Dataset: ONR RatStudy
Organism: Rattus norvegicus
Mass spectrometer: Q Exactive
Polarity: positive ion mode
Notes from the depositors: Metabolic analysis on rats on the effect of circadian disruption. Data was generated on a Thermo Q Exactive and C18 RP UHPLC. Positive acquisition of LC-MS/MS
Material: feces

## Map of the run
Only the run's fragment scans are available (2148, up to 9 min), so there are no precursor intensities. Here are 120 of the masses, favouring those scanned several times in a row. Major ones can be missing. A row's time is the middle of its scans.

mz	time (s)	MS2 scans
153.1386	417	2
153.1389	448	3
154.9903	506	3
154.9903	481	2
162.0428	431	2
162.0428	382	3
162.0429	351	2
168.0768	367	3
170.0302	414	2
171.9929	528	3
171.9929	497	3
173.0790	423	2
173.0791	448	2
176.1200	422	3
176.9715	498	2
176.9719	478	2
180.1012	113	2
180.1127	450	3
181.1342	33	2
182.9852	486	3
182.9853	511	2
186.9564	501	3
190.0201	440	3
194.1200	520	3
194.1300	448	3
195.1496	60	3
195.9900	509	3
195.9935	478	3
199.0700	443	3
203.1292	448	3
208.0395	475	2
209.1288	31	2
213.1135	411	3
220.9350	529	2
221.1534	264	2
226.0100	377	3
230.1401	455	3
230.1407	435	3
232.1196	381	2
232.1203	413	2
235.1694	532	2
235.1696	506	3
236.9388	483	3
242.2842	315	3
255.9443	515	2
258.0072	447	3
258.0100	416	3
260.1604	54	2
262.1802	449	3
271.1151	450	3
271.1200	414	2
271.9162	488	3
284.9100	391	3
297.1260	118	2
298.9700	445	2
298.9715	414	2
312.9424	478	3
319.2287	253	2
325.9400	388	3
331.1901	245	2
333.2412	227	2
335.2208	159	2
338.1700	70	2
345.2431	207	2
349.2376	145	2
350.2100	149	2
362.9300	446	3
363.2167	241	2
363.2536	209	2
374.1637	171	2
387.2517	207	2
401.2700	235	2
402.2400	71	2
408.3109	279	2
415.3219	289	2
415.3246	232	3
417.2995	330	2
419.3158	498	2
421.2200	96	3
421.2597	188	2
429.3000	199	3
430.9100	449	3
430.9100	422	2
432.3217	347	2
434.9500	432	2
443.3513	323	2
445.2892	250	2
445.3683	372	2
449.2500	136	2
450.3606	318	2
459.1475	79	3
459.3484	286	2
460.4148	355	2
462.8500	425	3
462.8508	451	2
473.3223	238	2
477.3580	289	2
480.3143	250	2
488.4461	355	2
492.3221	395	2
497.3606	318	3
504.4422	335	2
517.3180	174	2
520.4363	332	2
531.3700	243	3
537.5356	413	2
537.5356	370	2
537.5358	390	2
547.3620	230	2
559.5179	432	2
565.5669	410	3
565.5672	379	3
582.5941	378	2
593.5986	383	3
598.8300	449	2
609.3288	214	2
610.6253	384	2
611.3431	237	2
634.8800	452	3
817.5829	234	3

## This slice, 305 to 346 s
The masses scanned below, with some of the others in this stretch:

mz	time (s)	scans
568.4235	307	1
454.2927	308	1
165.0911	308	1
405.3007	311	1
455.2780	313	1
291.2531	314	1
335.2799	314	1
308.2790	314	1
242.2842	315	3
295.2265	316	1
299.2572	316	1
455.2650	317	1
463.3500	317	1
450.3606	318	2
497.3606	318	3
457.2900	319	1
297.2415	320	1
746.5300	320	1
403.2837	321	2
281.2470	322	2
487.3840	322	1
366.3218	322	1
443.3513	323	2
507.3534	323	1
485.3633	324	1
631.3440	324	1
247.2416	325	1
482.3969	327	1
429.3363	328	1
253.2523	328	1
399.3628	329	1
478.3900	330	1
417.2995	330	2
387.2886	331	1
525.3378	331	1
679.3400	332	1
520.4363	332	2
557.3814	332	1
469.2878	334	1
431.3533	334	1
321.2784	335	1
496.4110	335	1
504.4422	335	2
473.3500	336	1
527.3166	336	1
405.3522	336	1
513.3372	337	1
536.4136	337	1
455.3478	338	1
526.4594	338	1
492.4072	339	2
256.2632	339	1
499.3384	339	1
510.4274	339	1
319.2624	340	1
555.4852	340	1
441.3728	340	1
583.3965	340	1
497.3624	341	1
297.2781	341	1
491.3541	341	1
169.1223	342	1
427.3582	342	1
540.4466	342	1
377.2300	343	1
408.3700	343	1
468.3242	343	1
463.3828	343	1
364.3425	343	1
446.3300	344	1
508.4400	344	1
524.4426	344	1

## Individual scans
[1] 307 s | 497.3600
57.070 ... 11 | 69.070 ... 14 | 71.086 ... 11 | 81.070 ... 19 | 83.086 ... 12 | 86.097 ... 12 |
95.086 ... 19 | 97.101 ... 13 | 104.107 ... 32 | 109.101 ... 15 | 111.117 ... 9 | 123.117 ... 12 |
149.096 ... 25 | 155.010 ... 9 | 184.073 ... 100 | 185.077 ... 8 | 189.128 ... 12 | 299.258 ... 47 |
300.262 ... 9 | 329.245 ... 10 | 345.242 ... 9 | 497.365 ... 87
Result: Fragments with one fitting formula: 123.117 C9H15+, 111.117 C8H15+, 109.101 C8H13+, 104.107 C5H14NO+, 97.101 C7H13+, 95.086 C7H11+, 86.097 C5H12N+, 83.086 C6H11+, 81.070 C6H9+, 71.086 C5H11+, 69.070 C5H9+, 57.070 C4H9+. Commonly read as 104.107 (choline), though other structures fit.

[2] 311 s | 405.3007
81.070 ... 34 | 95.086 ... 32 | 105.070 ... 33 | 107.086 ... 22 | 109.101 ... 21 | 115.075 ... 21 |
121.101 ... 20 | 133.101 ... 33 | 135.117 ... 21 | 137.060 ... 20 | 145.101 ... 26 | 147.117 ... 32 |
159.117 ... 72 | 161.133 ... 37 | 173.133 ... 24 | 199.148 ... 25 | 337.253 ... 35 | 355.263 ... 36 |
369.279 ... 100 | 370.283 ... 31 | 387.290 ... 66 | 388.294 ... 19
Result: Level 3: C25H40O4 | [M+H]+ | C12(C)CCC3C(CC(=O)C4CC(O)CCC43C)C1CCC2C(C)CCC(=O)OC or isomer The isomer methyl (3alpha)-3-hydroxy-12-oxocholan-24-oate (COC(=O)CCC(C)C1CCC2C3CCC4CC(O)CCC4(C)C3CC(=O)C12C) fits about as well. Belongs to Lipids and lipid-like molecules > Steroids and steroid derivatives.
Annotated peaks: 387.290 C25H39O3+ (loss of H2O); 369.279 C25H37O2+ (loss of 2 H2O); 355.263 C24H35O2+; 337.253 C24H33O+; 199.148 C15H19+; 173.133 C13H17+; 161.133 C12H17+; 159.117 C12H15+; 147.117 C11H15+; 145.101 C11H13+; 135.117 C10H15+; 133.101 C10H13+; 121.101 C9H13+; 115.075 C6H11O2+; 109.101 C8H13+; 107.086 C8H11+; 105.070 C8H9+; 95.086 C7H11+; 81.070 C6H9+

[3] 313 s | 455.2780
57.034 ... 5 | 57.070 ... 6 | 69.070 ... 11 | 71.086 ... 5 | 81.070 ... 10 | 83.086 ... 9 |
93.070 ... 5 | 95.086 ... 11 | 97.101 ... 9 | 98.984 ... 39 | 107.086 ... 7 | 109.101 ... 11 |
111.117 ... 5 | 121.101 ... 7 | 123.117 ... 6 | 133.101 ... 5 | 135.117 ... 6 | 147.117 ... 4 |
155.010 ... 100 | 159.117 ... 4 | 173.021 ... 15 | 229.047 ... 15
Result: Ion formula C21H44O8P+; adduct and structure open. Likely class: Glycerophospholipids.
Annotated peaks: 229.047 C6H14O7P+; 173.021 C3H10O6P+; 159.117 C12H15+; 155.010 C3H8O5P+; 135.117 C10H15+; 133.101 C10H13+; 123.117 C9H15+; 121.101 C9H13+; 111.117 C8H15+; 109.101 C8H13+; 107.086 C8H11+; 98.984 H4O4P+; 97.101 C7H13+; 95.086 C7H11+; 93.070 C7H9+; 83.086 C6H11+; 81.070 C6H9+; 71.086 C5H11+; 69.070 C5H9+; 57.070 C4H9+; 57.034 C3H5O+

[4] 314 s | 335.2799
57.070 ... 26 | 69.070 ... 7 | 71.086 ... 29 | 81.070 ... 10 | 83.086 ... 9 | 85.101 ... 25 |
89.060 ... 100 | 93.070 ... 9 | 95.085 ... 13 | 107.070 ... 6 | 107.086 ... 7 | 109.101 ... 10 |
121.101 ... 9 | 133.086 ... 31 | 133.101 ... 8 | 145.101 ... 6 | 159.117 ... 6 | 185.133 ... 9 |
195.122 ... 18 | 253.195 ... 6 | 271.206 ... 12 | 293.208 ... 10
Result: Ion C18H39O5+, likely [M+H]+ of C18H38O5; structure open. Likely class: Organooxygen compounds.
Ranked candidates for C18H38O5 [M+H]+: 2-[2-[2-(2-decoxyethoxy)ethoxy]ethoxy]ethanol, CCCCCCCCCCOCCOCCOCCOCCO 0.41; not listed 0.59
Annotated peaks: 195.122 C8H19O5+; 159.117 C12H15+; 145.101 C11H13+; 133.101 C10H13+; 121.101 C9H13+; 109.101 C8H13+; 107.086 C8H11+; 107.070 C4H11O3+; 95.085 C7H11+; 93.070 C7H9+; 85.101 C6H13+; 83.086 C6H11+; 81.070 C6H9+; 71.086 C5H11+; 69.070 C5H9+; 57.070 C4H9+

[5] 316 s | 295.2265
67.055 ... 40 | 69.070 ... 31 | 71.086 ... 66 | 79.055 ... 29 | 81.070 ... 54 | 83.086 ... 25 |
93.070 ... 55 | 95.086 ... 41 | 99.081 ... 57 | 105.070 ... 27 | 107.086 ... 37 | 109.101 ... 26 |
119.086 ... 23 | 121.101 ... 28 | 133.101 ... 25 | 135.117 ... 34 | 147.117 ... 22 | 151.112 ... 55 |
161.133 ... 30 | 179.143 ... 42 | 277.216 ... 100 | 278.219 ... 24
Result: Ion C18H31O3+, likely [M+H]+ of C18H30O3; structure open. Likely class: Fatty Acyls.
Annotated peaks: 277.216 C18H29O2+ (loss of H2O); 179.143 C12H19O+; 161.133 C12H17+; 151.112 C10H15O+; 147.117 C11H15+; 135.117 C10H15+; 133.101 C10H13+; 121.101 C9H13+; 119.086 C9H11+; 109.101 C8H13+; 107.086 C8H11+; 105.070 C8H9+; 99.081 C6H11O+; 95.086 C7H11+; 93.070 C7H9+; 83.086 C6H11+; 81.070 C6H9+; 79.055 C6H7+; 71.086 C5H11+; 69.070 C5H9+; 67.055 C5H7+

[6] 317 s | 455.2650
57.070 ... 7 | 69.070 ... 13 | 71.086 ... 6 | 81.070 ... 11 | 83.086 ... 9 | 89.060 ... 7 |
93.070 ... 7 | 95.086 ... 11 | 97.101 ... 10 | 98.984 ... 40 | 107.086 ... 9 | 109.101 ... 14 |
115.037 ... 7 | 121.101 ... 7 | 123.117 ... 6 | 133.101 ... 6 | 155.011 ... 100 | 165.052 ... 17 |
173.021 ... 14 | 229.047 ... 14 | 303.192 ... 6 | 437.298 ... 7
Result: Fragments with one fitting formula: 133.101 C10H13+, 123.117 C9H15+, 121.101 C9H13+, 109.101 C8H13+, 107.086 C8H11+, 97.101 C7H13+, 95.086 C7H11+, 93.070 C7H9+, 89.060 C4H9O2+, 83.086 C6H11+, 81.070 C6H9+, 71.086 C5H11+, 69.070 C5H9+, 57.070 C4H9+.

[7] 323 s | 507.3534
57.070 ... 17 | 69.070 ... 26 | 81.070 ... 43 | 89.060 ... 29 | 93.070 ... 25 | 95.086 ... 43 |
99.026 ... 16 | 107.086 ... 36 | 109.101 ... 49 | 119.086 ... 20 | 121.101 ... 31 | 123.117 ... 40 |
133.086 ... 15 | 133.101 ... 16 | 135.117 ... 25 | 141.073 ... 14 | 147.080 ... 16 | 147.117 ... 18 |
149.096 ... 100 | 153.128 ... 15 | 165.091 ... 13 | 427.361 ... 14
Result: Fragments with one fitting formula: 147.117 C11H15+, 135.117 C10H15+, 133.101 C10H13+, 123.117 C9H15+, 121.101 C9H13+, 119.086 C9H11+, 109.101 C8H13+, 107.086 C8H11+, 95.086 C7H11+, 93.070 C7H9+, 89.060 C4H9O2+, 81.070 C6H9+, 69.070 C5H9+, 57.070 C4H9+. Commonly read as 89.060 (polyethylene glycol unit), though other structures fit. Ranked ion formulas (unconfirmed): C26H51O9+, score 0.48.

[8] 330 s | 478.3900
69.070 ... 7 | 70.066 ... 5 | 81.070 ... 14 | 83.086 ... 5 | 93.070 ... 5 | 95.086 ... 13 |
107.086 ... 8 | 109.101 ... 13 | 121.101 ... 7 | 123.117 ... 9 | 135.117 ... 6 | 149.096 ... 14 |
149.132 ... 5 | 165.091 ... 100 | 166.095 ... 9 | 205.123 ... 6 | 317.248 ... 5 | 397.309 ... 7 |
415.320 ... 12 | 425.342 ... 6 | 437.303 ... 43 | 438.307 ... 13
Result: Ion C29H52NO4+, likely [M+NH4]+ of C29H48O4; structure open. Likely class: Prenol lipids.
Ranked candidates for C29H48O4 [M+NH4]+: 13'-carboxy-alpha-tocopherol, Cc1c(C)c2c(c(C)c1O)CCC(C)(CCCC(C)CCCC(C)CCCC(C)C(=O)O)O2 0.48; not listed 0.52
Annotated peaks: 425.342 C29H45O2+ (loss of 2 H2O + NH3); 415.320 C27H43O3+; 397.309 C27H41O2+; 317.248 C21H33O2+; 205.123 C13H17O2+; 165.091 C10H13O2+; 149.132 C11H17+; 149.096 C10H13O+; 135.117 C10H15+; 123.117 C9H15+; 121.101 C9H13+; 109.101 C8H13+; 107.086 C8H11+; 95.086 C7H11+; 93.070 C7H9+; 83.086 C6H11+; 81.070 C6H9+; 69.070 C5H9+

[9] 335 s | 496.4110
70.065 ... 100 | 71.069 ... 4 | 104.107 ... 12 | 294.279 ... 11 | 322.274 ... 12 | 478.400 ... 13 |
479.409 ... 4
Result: Best ion formula, uncertain: C28H54N3O4+.
Annotated peaks: 478.400 C28H52N3O3+ (loss of H2O); 322.274 C20H36NO2+; 294.279 C19H36NO+; 104.107 C5H14NO+; 70.065 C4H8N+

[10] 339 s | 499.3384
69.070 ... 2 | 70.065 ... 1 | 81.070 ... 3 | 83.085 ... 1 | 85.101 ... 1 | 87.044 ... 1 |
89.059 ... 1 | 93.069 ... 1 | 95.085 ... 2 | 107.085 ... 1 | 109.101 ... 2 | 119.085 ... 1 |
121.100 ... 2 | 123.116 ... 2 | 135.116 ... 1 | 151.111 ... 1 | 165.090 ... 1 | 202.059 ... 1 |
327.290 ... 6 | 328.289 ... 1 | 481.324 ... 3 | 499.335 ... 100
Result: Fragments with one fitting formula: 123.116 C9H15+, 119.085 C9H11+, 109.101 C8H13+, 107.085 C8H11+, 95.085 C7H11+, 93.069 C7H9+, 89.059 C4H9O2+, 87.044 C4H7O2+, 85.101 C6H13+, 83.085 C6H11+, 81.070 C6H9+, 70.065 C4H8N+, 69.070 C5H9+.

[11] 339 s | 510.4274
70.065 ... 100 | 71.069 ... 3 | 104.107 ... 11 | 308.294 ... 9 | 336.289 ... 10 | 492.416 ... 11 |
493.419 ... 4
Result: Ion C29H56N3O4+, likely [M+H]+ of C29H55N3O4; structure open.
Annotated peaks: 492.416 C29H54N3O3+ (loss of H2O); 336.289 C21H38NO2+; 308.294 C20H38NO+; 104.107 C5H14NO+; 70.065 C4H8N+

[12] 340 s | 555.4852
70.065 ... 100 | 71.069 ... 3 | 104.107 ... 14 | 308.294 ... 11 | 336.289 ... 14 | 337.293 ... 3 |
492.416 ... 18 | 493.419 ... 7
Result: Fragments with one fitting formula: 104.107 C5H14NO+, 70.065 C4H8N+. Commonly read as 70.065 (proline immonium), though other structures fit. Ranked ion formulas (unconfirmed): C31H63N4O4+, score 0.11.

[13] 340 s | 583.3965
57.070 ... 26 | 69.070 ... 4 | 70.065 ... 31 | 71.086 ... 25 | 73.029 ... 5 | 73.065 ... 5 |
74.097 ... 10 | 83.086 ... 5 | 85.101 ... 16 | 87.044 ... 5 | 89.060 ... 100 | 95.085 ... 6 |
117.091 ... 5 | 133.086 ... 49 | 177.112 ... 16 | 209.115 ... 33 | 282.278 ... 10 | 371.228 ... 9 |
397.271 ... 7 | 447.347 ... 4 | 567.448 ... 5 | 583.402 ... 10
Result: Fragments with one fitting formula: 95.085 C7H11+, 89.060 C4H9O2+, 85.101 C6H13+, 74.097 C4H12N+, 73.029 C3H5O2+, 71.086 C5H11+, 70.065 C4H8N+, 57.070 C4H9+. Commonly read as 89.060 (polyethylene glycol unit), 70.065 (proline immonium), though other structures fit.

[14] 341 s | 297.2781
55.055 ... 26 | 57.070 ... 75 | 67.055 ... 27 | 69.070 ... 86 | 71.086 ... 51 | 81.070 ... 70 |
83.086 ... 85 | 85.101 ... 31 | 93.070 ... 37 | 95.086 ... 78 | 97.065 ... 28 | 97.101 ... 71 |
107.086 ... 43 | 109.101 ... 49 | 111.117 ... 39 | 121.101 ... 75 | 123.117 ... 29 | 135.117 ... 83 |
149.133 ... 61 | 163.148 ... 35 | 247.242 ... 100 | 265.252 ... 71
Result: Tentatively the lipid FA 18:1 methyl ester (C19H36O2, [M+H]+).
Annotated peaks: 265.252 C18H33O+ (loss of CH4O); 247.242 C18H31+; 163.148 C12H19+; 149.133 C11H17+; 135.117 C10H15+; 123.117 C9H15+; 121.101 C9H13+; 111.117 C8H15+; 109.101 C8H13+; 107.086 C8H11+; 97.101 C7H13+; 97.065 C6H9O+; 95.086 C7H11+; 93.070 C7H9+; 85.101 C6H13+; 83.086 C6H11+; 81.070 C6H9+; 71.086 C5H11+; 69.070 C5H9+; 67.055 C5H7+; 57.070 C4H9+; 55.055 C4H7+

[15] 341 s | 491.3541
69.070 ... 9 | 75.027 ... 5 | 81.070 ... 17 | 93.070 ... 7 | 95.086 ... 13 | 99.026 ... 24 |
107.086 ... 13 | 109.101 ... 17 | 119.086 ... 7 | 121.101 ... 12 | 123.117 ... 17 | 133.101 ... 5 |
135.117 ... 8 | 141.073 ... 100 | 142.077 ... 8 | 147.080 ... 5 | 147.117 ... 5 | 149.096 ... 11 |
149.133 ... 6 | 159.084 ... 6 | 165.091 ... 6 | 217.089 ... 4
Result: Fragments with one fitting formula: 149.133 C11H17+, 135.117 C10H15+, 123.117 C9H15+, 121.101 C9H13+, 119.086 C9H11+, 109.101 C8H13+, 107.086 C8H11+, 95.086 C7H11+, 93.070 C7H9+, 81.070 C6H9+, 69.070 C5H9+. Ranked ion formulas (unconfirmed): C30H51O3S+, score 0.12.

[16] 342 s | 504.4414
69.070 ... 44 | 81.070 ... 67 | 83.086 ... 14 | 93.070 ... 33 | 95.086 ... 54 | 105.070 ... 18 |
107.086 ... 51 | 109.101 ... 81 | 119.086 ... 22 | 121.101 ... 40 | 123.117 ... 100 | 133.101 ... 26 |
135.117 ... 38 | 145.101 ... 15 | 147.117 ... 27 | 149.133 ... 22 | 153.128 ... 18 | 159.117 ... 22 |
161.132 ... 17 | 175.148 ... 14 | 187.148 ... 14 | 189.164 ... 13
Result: Ion C32H58NO3+, likely [M+NH4]+ of C32H54O3; structure open.
Annotated peaks: 189.164 C14H21+; 187.148 C14H19+; 175.148 C13H19+; 161.132 C12H17+; 159.117 C12H15+; 153.128 C10H17O+; 149.133 C11H17+; 147.117 C11H15+; 145.101 C11H13+; 135.117 C10H15+; 133.101 C10H13+; 123.117 C9H15+; 121.101 C9H13+; 119.086 C9H11+; 109.101 C8H13+; 107.086 C8H11+; 105.070 C8H9+; 95.086 C7H11+; 93.070 C7H9+; 83.086 C6H11+; 81.070 C6H9+; 69.070 C5H9+

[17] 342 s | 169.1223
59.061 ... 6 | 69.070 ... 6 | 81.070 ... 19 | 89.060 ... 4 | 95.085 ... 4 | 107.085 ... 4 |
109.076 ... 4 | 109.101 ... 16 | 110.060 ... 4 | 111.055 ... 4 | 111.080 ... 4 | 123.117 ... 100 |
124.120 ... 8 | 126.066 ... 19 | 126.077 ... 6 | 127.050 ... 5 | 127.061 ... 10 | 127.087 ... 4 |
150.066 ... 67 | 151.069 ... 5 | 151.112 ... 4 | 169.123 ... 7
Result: Best ion formula, uncertain: C10H17O2+. The call may need more than this one scan.
Ranked candidates for C10H16O2 [M+H]+: Geranic acid, CC(C)=CCCC(C)=CC(=O)O 0.21; CC1COC(=O)C2C(C)CCC12 0.06; Chrysanthemic acid, CC(C)=CC1C(C(=O)O)C1(C)C 0.04; not listed 0.69
Annotated peaks: 169.123 precursor; 151.112 C10H15O+ (loss of H2O); 123.117 C9H15+ (loss of CH2O2); 111.080 C7H11O+ (loss of C3H6O); 109.101 C8H13+ (loss of C2H4O2); 81.070 C6H9+ (loss of C4H8O2); 69.070 C5H9+

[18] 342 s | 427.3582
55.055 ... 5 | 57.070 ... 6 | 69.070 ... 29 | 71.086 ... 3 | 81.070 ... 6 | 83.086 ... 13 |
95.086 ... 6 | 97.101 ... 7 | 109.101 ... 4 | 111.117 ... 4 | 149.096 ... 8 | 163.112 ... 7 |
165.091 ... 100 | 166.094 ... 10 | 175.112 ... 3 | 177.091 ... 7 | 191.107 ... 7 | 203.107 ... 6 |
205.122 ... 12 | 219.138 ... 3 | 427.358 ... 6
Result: Ion C29H47O2+, likely [M+H]+ of C29H46O2; structure open. Likely class: Prenol lipids.
Ranked candidates for C29H46O2 [M+H]+: CC(C)=CCCC(C)=CCCC(C)CCCC1(C)CCc2c(C)c(O)c(C)c(C)c2O1 0.49; not listed 0.51
Annotated peaks: 427.358 precursor; 205.122 C13H17O2+; 203.107 C13H15O2+; 191.107 C12H15O2+; 177.091 C11H13O2+; 165.091 C10H13O2+; 163.112 C11H15O+; 149.096 C10H13O+; 111.117 C8H15+; 109.101 C8H13+; 97.101 C7H13+; 95.086 C7H11+; 83.086 C6H11+; 81.070 C6H9+; 69.070 C5H9+; 57.070 C4H9+; 55.055 C4H7+

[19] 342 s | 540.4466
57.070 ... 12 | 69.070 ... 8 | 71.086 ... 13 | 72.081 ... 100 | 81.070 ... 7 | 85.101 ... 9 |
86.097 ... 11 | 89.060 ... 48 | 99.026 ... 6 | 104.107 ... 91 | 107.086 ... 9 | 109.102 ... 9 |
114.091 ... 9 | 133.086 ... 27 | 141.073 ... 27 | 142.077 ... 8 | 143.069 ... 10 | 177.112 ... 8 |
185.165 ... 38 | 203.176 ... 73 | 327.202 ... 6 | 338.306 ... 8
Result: Best ion formula, uncertain: C28H62NO8+. This scan alone may not settle the call.
Annotated peaks: 327.202 C14H31O8+; 109.102 C8H13+; 107.086 C8H11+; 85.101 C6H13+; 81.070 C6H9+; 71.086 C5H11+; 69.070 C5H9+; 57.070 C4H9+

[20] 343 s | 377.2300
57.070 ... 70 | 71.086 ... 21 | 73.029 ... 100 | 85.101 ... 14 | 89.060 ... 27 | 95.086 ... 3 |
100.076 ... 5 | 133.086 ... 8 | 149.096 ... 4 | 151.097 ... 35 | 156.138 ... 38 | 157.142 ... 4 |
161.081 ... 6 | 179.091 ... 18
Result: Best ion formula, uncertain: C20H34NaO5+. Another ion of the same compound would help confirm this.
Annotated peaks: 179.091 C7H15O5+; 161.081 C7H13O4+; 151.097 C6H15O4+; 85.101 C6H13+; 73.029 C3H5O2+; 71.086 C5H11+; 57.070 C4H9+

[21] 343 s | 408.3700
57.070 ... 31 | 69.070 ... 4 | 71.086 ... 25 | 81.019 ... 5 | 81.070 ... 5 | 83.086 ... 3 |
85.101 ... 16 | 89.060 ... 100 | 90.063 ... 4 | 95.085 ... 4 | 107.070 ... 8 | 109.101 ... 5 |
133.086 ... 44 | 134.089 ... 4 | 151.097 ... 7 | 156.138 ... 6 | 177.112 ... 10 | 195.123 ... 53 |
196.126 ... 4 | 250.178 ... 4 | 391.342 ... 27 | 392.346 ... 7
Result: Tentatively 2-[2-[2-(2-tetradecoxyethoxy)ethoxy]ethoxy]ethanol, CCCCCCCCCCCCCCOCCOCCOCCOCCO or a related isomer (C22H46O5, [M+NH4]+). Likely class: Organooxygen compounds.
Annotated peaks: 391.342 C22H47O5+ (loss of NH3); 195.123 C8H19O5+; 156.138 C9H18NO+; 151.097 C6H15O4+; 109.101 C8H13+; 107.070 C4H11O3+; 95.085 C7H11+; 85.101 C6H13+; 81.070 C6H9+; 71.086 C5H11+; 57.070 C4H9+

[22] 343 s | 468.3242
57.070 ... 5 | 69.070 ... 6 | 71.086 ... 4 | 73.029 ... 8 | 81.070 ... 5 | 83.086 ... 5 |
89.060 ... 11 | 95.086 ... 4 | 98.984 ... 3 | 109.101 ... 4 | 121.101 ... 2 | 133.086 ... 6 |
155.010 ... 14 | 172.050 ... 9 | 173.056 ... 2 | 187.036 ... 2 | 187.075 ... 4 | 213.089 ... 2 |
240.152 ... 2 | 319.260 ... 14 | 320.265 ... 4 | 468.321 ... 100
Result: Fragments with one fitting formula: 121.101 C9H13+, 109.101 C8H13+, 95.086 C7H11+, 89.060 C4H9O2+, 83.086 C6H11+, 81.070 C6H9+, 73.029 C3H5O2+, 71.086 C5H11+, 69.070 C5H9+, 57.070 C4H9+. Commonly read as 89.060 (polyethylene glycol unit), though other structures fit.

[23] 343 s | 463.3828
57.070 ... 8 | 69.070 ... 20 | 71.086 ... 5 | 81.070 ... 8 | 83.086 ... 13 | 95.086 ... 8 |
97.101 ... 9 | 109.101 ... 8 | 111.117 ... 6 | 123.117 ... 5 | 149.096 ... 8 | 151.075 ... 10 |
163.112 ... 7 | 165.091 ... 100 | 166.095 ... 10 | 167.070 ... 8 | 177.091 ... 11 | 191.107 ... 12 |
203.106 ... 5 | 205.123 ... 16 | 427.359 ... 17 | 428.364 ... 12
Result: Fragments with one fitting formula: 123.117 C9H15+, 111.117 C8H15+, 109.101 C8H13+, 97.101 C7H13+, 95.086 C7H11+, 83.086 C6H11+, 81.070 C6H9+, 69.070 C5H9+, 57.070 C4H9+.

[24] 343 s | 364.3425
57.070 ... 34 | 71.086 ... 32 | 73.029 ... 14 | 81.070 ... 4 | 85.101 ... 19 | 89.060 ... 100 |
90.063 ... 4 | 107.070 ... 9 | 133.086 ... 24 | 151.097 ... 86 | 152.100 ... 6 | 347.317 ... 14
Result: Tentatively 2-[2-(2-tetradecoxyethoxy)ethoxy]ethanol, CCCCCCCCCCCCCCOCCOCCOCCO or a related isomer (C20H42O4, [M+NH4]+). Likely class: Organooxygen compounds.
Annotated peaks: 347.317 C20H43O4+ (loss of NH3); 151.097 C6H15O4+; 107.070 C4H11O3+; 85.101 C6H13+; 81.070 C6H9+; 73.029 C3H5O2+; 71.086 C5H11+; 57.070 C4H9+

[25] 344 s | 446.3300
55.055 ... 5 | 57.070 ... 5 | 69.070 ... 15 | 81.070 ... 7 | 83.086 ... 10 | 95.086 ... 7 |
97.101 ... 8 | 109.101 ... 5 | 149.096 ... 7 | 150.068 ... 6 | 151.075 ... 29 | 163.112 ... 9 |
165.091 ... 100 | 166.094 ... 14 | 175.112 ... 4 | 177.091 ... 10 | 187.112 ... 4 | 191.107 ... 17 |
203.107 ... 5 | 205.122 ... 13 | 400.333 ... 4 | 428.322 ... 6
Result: Ranked ion formulas (unconfirmed): C24H48NO4S+, score 0.70. If right, neutral C24H47NO4S, [M+H]+. Assuming C24H48NO4S+: fragments: 205.122 C13H17O2+, 203.107 C13H15O2+, 191.107 C12H15O2+, 177.091 C11H13O2+, 175.112 C12H15O+, 165.091 C10H13O2+, 163.112 C11H15O+, 151.075 C9H11O2+, 149.096 C10H13O+, 109.101 C8H13+, 97.101 C7H13+, 95.086 C7H11+, 83.086 C6H11+, 81.070 C6H9+, 69.070 C5H9+, 57.070 C4H9+, 55.055 C4H7+.

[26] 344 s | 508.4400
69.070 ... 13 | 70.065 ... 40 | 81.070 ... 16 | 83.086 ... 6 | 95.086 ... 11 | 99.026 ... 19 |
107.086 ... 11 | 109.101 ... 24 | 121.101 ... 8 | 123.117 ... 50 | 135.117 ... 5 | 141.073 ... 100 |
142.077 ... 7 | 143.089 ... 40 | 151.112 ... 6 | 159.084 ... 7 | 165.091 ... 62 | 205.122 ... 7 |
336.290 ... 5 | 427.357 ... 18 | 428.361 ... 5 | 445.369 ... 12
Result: Fragments with one fitting formula: 135.117 C10H15+, 123.117 C9H15+, 121.101 C9H13+, 109.101 C8H13+, 107.086 C8H11+, 95.086 C7H11+, 83.086 C6H11+, 81.070 C6H9+, 70.065 C4H8N+, 69.070 C5H9+. Commonly read as 70.065 (proline immonium), though other structures fit.

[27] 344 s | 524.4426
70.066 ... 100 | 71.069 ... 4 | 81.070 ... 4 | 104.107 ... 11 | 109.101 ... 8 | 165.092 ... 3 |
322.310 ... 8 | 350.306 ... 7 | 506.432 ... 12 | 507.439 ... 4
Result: Best ion formula, uncertain: C30H58N3O4+.
Annotated peaks: 506.432 C30H56N3O3+ (loss of H2O); 350.306 C22H40NO2+; 322.310 C21H40NO+; 109.101 C8H13+; 104.107 C5H14NO+; 70.066 C4H8N+

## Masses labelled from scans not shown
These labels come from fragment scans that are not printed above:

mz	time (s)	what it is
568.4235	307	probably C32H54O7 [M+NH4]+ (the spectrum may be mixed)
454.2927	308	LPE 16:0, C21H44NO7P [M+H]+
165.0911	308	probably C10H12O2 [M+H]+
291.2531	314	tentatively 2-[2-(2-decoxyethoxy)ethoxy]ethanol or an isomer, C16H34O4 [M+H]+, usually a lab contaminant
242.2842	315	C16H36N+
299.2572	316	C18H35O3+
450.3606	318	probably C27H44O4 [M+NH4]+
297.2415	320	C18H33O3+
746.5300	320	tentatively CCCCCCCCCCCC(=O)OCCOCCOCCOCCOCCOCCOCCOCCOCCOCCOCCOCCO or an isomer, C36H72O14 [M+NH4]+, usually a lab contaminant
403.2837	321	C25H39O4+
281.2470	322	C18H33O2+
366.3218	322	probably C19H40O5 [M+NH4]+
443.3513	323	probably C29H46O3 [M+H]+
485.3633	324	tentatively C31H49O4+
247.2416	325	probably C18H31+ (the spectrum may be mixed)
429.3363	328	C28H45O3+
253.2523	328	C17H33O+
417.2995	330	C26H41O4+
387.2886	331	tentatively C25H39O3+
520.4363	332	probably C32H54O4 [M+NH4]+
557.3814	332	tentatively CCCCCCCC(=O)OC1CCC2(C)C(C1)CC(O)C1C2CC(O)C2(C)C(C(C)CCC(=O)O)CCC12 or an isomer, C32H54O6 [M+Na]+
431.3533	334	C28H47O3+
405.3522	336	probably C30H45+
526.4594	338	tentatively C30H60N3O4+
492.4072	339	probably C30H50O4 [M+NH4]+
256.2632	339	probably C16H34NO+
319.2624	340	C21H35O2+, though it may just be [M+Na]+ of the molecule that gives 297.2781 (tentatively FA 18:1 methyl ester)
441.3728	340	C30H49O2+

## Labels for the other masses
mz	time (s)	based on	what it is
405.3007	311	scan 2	tentatively COC(=O)CCC(C)C1CCC2C3CC(=O)C4CC(O)CCC4(C)C3CCC12C or an isomer, C25H40O4 [M+H]+
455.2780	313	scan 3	C21H44O8P+
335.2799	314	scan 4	probably C18H38O5 [M+H]+
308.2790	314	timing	probably [M+NH4]+ of the molecule that gives 291.2531 (tentatively 2-[2-(2-decoxyethoxy)ethoxy]ethanol or an isomer), usually a lab contaminant
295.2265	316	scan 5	probably C18H30O3 [M+H]+
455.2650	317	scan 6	no label
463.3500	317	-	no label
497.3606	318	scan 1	no label
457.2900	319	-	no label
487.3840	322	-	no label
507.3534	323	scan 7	no label
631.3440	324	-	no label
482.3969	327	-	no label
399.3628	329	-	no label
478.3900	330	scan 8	probably C29H48O4 [M+NH4]+
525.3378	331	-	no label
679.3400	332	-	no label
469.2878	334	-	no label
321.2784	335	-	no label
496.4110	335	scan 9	tentatively C28H54N3O4+
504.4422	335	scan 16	probably C32H54O3 [M+NH4]+
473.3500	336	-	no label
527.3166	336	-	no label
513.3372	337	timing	probably [M+K]+ of the molecule that gives 492.4072 (C30H50O4)
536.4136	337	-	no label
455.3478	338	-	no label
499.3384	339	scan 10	no label
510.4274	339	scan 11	probably C29H55N3O4 [M+H]+
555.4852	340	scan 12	no label
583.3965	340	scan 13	no label
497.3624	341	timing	probably [M+Na]+ of the molecule that gives 492.4072 (C30H50O4)
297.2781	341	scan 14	tentatively FA 18:1 methyl ester, C19H36O2 [M+H]+
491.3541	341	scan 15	no label
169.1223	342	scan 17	tentatively C10H17O2+
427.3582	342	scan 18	probably C29H46O2 [M+H]+
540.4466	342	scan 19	tentatively C28H62NO8+
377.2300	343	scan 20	tentatively C20H34NaO5+
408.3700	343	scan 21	tentatively 2-[2-[2-(2-tetradecoxyethoxy)ethoxy]ethoxy]ethanol or an isomer, C22H46O5 [M+NH4]+, usually a lab contaminant
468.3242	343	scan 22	no label
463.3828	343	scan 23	no label
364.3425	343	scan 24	tentatively 2-[2-(2-tetradecoxyethoxy)ethoxy]ethanol or an isomer, C20H42O4 [M+NH4]+, usually a lab contaminant
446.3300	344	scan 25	no label
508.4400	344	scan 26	no label
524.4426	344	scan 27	tentatively C30H58N3O4+

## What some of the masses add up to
- At 314 s, 2 masses probably come from one molecule, tentatively 2-[2-(2-decoxyethoxy)ethoxy]ethanol or an isomer (C16H34O4), usually a lab contaminant: 291.2531 [M+H]+ and 308.2790 [M+NH4]+.
- At 339 s, 3 masses probably come from one molecule, C30H50O4: 492.4072 [M+NH4]+, 497.3624 [M+Na]+ and 513.3372 [M+K]+.